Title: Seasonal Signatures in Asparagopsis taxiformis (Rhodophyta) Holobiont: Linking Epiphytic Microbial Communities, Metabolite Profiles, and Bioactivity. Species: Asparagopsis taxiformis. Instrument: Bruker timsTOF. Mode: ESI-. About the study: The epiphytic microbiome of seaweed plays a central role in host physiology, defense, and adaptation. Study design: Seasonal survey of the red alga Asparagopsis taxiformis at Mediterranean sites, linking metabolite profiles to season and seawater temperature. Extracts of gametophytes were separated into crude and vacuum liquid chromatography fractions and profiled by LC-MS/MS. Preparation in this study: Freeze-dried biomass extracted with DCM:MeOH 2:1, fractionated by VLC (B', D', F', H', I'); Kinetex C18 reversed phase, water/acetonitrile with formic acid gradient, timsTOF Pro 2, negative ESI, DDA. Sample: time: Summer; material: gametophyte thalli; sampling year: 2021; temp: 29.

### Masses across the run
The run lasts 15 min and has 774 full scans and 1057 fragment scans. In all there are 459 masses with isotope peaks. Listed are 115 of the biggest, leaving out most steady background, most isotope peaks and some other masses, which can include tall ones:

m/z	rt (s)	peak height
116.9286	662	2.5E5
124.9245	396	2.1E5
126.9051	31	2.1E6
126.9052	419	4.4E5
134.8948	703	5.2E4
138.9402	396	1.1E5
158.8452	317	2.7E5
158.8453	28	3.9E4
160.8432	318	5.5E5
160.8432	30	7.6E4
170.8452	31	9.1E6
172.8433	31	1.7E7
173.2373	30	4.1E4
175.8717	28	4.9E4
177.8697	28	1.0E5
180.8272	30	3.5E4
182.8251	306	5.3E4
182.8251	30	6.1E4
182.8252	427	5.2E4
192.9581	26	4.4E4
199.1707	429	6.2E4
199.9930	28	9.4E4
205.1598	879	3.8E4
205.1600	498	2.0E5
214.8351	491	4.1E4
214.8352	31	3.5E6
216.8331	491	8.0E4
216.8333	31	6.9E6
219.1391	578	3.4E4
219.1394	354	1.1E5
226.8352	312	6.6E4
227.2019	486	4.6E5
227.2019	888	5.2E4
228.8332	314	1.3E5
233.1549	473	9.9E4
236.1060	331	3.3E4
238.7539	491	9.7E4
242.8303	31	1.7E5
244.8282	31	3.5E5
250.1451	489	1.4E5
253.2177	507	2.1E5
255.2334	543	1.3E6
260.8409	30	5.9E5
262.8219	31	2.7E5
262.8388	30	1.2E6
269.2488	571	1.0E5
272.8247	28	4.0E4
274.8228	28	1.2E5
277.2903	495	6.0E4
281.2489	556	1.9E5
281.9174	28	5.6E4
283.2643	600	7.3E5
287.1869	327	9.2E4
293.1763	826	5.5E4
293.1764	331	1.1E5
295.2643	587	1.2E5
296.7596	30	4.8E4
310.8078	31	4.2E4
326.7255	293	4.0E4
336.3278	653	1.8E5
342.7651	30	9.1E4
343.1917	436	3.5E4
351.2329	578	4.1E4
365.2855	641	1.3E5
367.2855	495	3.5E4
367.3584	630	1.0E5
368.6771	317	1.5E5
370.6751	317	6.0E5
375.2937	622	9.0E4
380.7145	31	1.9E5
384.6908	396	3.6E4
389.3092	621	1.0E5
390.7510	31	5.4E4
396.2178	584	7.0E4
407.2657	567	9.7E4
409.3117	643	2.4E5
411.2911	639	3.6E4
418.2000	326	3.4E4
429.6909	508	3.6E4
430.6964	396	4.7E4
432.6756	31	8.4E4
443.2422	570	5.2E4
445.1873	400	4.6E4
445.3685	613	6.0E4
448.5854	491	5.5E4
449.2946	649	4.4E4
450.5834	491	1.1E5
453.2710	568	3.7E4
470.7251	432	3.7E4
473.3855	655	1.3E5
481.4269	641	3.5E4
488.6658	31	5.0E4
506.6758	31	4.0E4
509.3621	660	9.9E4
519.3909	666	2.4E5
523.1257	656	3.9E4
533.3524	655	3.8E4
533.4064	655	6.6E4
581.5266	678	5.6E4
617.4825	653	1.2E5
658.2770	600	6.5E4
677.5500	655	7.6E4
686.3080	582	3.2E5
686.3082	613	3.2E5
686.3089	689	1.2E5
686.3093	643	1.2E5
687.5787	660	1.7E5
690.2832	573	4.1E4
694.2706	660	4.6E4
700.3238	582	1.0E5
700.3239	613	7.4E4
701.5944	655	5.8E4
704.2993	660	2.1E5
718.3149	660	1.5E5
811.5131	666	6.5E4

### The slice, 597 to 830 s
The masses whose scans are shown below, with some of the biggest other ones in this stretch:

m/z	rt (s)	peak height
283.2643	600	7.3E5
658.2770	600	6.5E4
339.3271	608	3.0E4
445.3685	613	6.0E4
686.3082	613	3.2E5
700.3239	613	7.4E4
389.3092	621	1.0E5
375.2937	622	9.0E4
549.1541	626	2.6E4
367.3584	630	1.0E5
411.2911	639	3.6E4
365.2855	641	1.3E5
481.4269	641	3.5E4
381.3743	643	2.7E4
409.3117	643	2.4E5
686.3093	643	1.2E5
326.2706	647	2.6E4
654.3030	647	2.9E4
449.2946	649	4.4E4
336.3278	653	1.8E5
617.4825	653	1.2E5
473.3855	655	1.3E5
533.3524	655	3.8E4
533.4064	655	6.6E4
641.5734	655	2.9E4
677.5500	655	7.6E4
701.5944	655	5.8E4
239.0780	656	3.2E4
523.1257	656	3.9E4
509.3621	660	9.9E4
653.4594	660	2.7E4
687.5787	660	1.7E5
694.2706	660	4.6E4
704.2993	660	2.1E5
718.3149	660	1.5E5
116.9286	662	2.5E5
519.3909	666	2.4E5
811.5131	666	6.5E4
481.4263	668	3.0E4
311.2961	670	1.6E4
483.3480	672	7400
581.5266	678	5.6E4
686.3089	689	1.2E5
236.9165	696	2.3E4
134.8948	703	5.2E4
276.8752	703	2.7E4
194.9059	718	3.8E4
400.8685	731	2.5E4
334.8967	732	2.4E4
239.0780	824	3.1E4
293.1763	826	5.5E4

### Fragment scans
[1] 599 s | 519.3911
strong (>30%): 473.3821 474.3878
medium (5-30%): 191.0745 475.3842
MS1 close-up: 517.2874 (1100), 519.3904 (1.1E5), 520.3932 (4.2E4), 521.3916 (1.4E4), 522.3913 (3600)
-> Best ion formula, uncertain: C28H55O8-. A better scan would help confirm this. Much of the strong signal is not assigned to this ion.

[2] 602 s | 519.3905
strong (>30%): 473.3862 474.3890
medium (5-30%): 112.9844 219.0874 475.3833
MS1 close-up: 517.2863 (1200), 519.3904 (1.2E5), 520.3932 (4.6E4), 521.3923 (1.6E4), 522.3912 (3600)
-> The ion is C28H55O8-. A better scan would help confirm this.
Peaks:
219.0874: C9H15O6-
473.3862: C27H53O6- loss of CH2O2

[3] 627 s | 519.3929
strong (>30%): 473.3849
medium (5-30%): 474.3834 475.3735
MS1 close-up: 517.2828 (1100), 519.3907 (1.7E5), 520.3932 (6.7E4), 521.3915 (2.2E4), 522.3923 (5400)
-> The ion is C28H55O8-. A better scan would help confirm this.
Peaks:
473.3849: C27H53O6- loss of CH2O2

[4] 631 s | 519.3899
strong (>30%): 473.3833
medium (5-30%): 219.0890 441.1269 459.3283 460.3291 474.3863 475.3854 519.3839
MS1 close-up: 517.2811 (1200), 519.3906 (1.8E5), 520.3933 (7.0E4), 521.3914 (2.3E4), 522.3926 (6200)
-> The ion is C28H55O8-. A better scan would help confirm this.
Peaks:
473.3833: C27H53O6- loss of CH2O2

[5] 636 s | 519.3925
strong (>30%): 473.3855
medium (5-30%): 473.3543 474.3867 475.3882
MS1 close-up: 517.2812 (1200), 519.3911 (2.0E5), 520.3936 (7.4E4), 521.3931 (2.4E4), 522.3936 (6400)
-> Best ion formula, uncertain: C28H55O8-. A better scan would help confirm this.
Peaks:
473.3855: C27H53O6- loss of CH2O2

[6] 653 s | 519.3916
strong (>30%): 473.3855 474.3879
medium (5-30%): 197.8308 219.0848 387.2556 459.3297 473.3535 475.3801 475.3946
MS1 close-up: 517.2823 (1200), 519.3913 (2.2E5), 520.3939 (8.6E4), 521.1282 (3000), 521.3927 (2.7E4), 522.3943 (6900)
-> Best ion formula, uncertain: C28H55O8-. A better scan would help confirm this.
Peaks:
473.3855: C27H53O6- loss of CH2O2

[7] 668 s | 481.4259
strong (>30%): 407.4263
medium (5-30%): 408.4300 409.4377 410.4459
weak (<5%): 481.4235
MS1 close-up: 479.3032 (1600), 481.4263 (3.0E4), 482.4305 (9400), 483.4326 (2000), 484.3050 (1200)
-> Neutral losses: C2H2O3 to 407.4263. Formula candidates: C30H57O4-, score 0.29.

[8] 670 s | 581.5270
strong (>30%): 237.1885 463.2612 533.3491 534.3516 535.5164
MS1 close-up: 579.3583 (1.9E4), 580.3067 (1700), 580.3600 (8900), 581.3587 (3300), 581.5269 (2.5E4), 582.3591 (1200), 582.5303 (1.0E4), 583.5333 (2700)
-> Best ion formula, uncertain: C35H69N2O4-. A better scan would help confirm this. Much of the strong signal is not assigned to this ion.

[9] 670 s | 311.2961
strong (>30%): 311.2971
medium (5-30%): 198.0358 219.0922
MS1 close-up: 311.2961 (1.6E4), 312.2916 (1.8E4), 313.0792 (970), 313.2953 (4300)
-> The ion is C20H39O2-. A better scan would help confirm this.

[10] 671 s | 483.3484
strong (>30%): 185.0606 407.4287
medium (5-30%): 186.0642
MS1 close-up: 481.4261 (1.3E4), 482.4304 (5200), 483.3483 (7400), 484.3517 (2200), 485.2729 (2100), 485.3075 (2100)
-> The ion is C31H47O4-. Class: Prenol lipids.
Peaks:
185.0606: C12H9O2-

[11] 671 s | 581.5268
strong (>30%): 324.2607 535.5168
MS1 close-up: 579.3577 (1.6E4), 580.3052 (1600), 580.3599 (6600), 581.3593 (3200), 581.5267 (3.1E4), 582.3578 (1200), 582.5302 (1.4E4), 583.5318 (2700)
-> Best ion formula, uncertain: C35H69N2O4-. A better scan would help confirm this.

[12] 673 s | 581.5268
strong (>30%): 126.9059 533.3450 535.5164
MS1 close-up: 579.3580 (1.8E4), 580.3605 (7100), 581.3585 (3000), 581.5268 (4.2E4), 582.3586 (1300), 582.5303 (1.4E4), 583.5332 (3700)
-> Best ion formula, uncertain: C35H69N2O4-. A better scan would help confirm this. Much of the strong signal is not assigned to this ion.

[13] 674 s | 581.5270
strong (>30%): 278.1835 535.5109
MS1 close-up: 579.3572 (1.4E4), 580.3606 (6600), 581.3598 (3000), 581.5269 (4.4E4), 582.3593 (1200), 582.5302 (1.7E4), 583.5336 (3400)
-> Best ion formula, uncertain: C35H69N2O4-. A better scan would help confirm this.

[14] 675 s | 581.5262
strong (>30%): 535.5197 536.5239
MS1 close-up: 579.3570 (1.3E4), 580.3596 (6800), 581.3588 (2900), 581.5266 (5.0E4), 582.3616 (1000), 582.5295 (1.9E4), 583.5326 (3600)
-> Best ion formula, uncertain: C35H69N2O4-. A better scan would help confirm this.
Peaks:
535.5197: C34H67N2O2- loss of CH2O2

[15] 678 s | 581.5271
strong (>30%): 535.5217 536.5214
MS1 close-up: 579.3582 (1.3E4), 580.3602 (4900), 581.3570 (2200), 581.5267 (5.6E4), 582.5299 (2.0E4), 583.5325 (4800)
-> Best ion formula, uncertain: C35H69N2O4-. A better scan would help confirm this.
Peaks:
535.5217: C34H67N2O2- loss of CH2O2

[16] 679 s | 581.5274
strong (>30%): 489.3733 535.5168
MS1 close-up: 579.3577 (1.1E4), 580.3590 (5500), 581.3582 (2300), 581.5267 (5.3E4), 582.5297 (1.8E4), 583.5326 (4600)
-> Best ion formula, uncertain: C35H69N2O4-. A better scan would help confirm this.

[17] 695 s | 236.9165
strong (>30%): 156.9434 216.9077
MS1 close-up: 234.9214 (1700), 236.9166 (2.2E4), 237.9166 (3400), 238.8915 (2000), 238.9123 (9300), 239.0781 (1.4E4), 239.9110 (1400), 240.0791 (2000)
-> Likely inorganic or metal-containing ion. A better scan would help confirm this.

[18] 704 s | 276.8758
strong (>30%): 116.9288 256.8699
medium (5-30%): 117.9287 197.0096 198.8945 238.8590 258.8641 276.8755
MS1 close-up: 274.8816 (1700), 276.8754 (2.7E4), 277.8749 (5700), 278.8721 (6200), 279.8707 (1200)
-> Likely inorganic or metal-containing ion.

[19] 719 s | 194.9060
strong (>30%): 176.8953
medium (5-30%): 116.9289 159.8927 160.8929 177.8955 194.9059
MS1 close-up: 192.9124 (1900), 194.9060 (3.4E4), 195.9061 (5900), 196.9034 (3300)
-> Likely inorganic or metal-containing ion.

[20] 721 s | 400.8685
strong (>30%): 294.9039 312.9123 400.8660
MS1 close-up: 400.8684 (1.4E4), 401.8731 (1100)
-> Likely inorganic or metal-containing ion. A better scan would help confirm this.

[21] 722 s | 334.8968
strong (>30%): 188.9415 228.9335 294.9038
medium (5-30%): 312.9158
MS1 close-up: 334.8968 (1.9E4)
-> Likely inorganic or metal-containing ion.

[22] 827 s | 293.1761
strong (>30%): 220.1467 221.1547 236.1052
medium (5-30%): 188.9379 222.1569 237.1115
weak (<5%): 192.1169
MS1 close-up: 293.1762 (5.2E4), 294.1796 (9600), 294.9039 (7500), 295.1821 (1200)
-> The ion is C17H25O4-.
Peaks:
220.1467: C14H20O2-•
221.1547: C14H21O2- loss of C3H4O2
236.1052: C13H16O4-•

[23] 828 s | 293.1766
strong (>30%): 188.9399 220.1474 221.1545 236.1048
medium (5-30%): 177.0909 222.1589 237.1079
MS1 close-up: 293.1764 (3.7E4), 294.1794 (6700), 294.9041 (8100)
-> Likely formula C17H26O4 ([M-H]-, ion C17H25O4-).
Structure candidates for C17H26O4 [M-H]-, most likely first:
CC(C)(C)C1=CC(O)(CCC(=O)O)C=C(C(C)(C)C)C1=O 33%
2-(3,5-ditert-butyl-4-hydroxyphenoxy)propanoic acid, CC(Oc1cc(C(C)(C)C)c(O)c(C(C)(C)C)c1)C(=O)O 10%
none of these 57%
Peaks:
220.1474: C14H20O2-•
221.1545: C14H21O2- loss of C3H4O2
236.1048: C13H16O4-•

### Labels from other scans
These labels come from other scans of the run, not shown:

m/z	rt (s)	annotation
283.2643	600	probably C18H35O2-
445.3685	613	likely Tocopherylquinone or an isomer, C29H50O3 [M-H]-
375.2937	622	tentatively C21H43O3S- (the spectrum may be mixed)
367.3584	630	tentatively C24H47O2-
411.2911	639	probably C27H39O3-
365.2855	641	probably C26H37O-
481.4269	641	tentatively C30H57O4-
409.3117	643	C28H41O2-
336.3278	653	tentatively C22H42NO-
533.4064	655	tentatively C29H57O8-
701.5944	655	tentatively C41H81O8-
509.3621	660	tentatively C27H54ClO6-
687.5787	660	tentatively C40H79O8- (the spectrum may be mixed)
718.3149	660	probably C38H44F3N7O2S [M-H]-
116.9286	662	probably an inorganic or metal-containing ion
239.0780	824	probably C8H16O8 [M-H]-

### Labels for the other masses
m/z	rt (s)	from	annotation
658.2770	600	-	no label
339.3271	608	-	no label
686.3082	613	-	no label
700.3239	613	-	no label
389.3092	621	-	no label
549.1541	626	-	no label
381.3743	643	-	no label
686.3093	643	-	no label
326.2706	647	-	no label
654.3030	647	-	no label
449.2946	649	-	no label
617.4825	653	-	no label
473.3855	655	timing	probably [M-H]- of the molecule that gives 509.3621 (tentatively C27H54O6)
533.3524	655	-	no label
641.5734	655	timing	probably [M-H]- of the molecule that gives 687.5787 (tentatively C39H78O6)
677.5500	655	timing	probably [M+Cl]- of the molecule that gives 687.5787 (tentatively C39H78O6)
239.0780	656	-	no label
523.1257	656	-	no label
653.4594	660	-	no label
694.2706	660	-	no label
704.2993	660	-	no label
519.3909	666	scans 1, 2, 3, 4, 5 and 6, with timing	probably [M+HCOO]- of the molecule that gives 509.3621 (tentatively C27H54O6)
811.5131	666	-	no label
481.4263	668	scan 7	no label
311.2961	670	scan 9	probably C20H39O2-
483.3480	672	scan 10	C31H47O4-
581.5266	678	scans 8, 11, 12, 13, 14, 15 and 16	tentatively C35H69N2O4- (the spectrum may be mixed)
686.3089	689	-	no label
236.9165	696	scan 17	probably an inorganic or metal-containing ion
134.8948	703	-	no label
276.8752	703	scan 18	probably an inorganic or metal-containing ion
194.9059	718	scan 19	probably an inorganic or metal-containing ion
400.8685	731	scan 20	probably an inorganic or metal-containing ion
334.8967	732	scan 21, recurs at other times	probably an inorganic or metal-containing ion (perhaps background, or a peak's tail)
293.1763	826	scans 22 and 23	probably C17H26O4 [M-H]-

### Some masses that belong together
- At 660 s, 3 masses probably come from one molecule, C39H78O6: 687.5787 [M+HCOO]-, 641.5734 [M-H]- and 677.5500 [M+Cl]-.
- At 660 s, 3 masses probably come from one molecule, C27H54O6: 509.3621 [M+Cl]-, 473.3855 [M-H]- and 519.3909 [M+HCOO]-.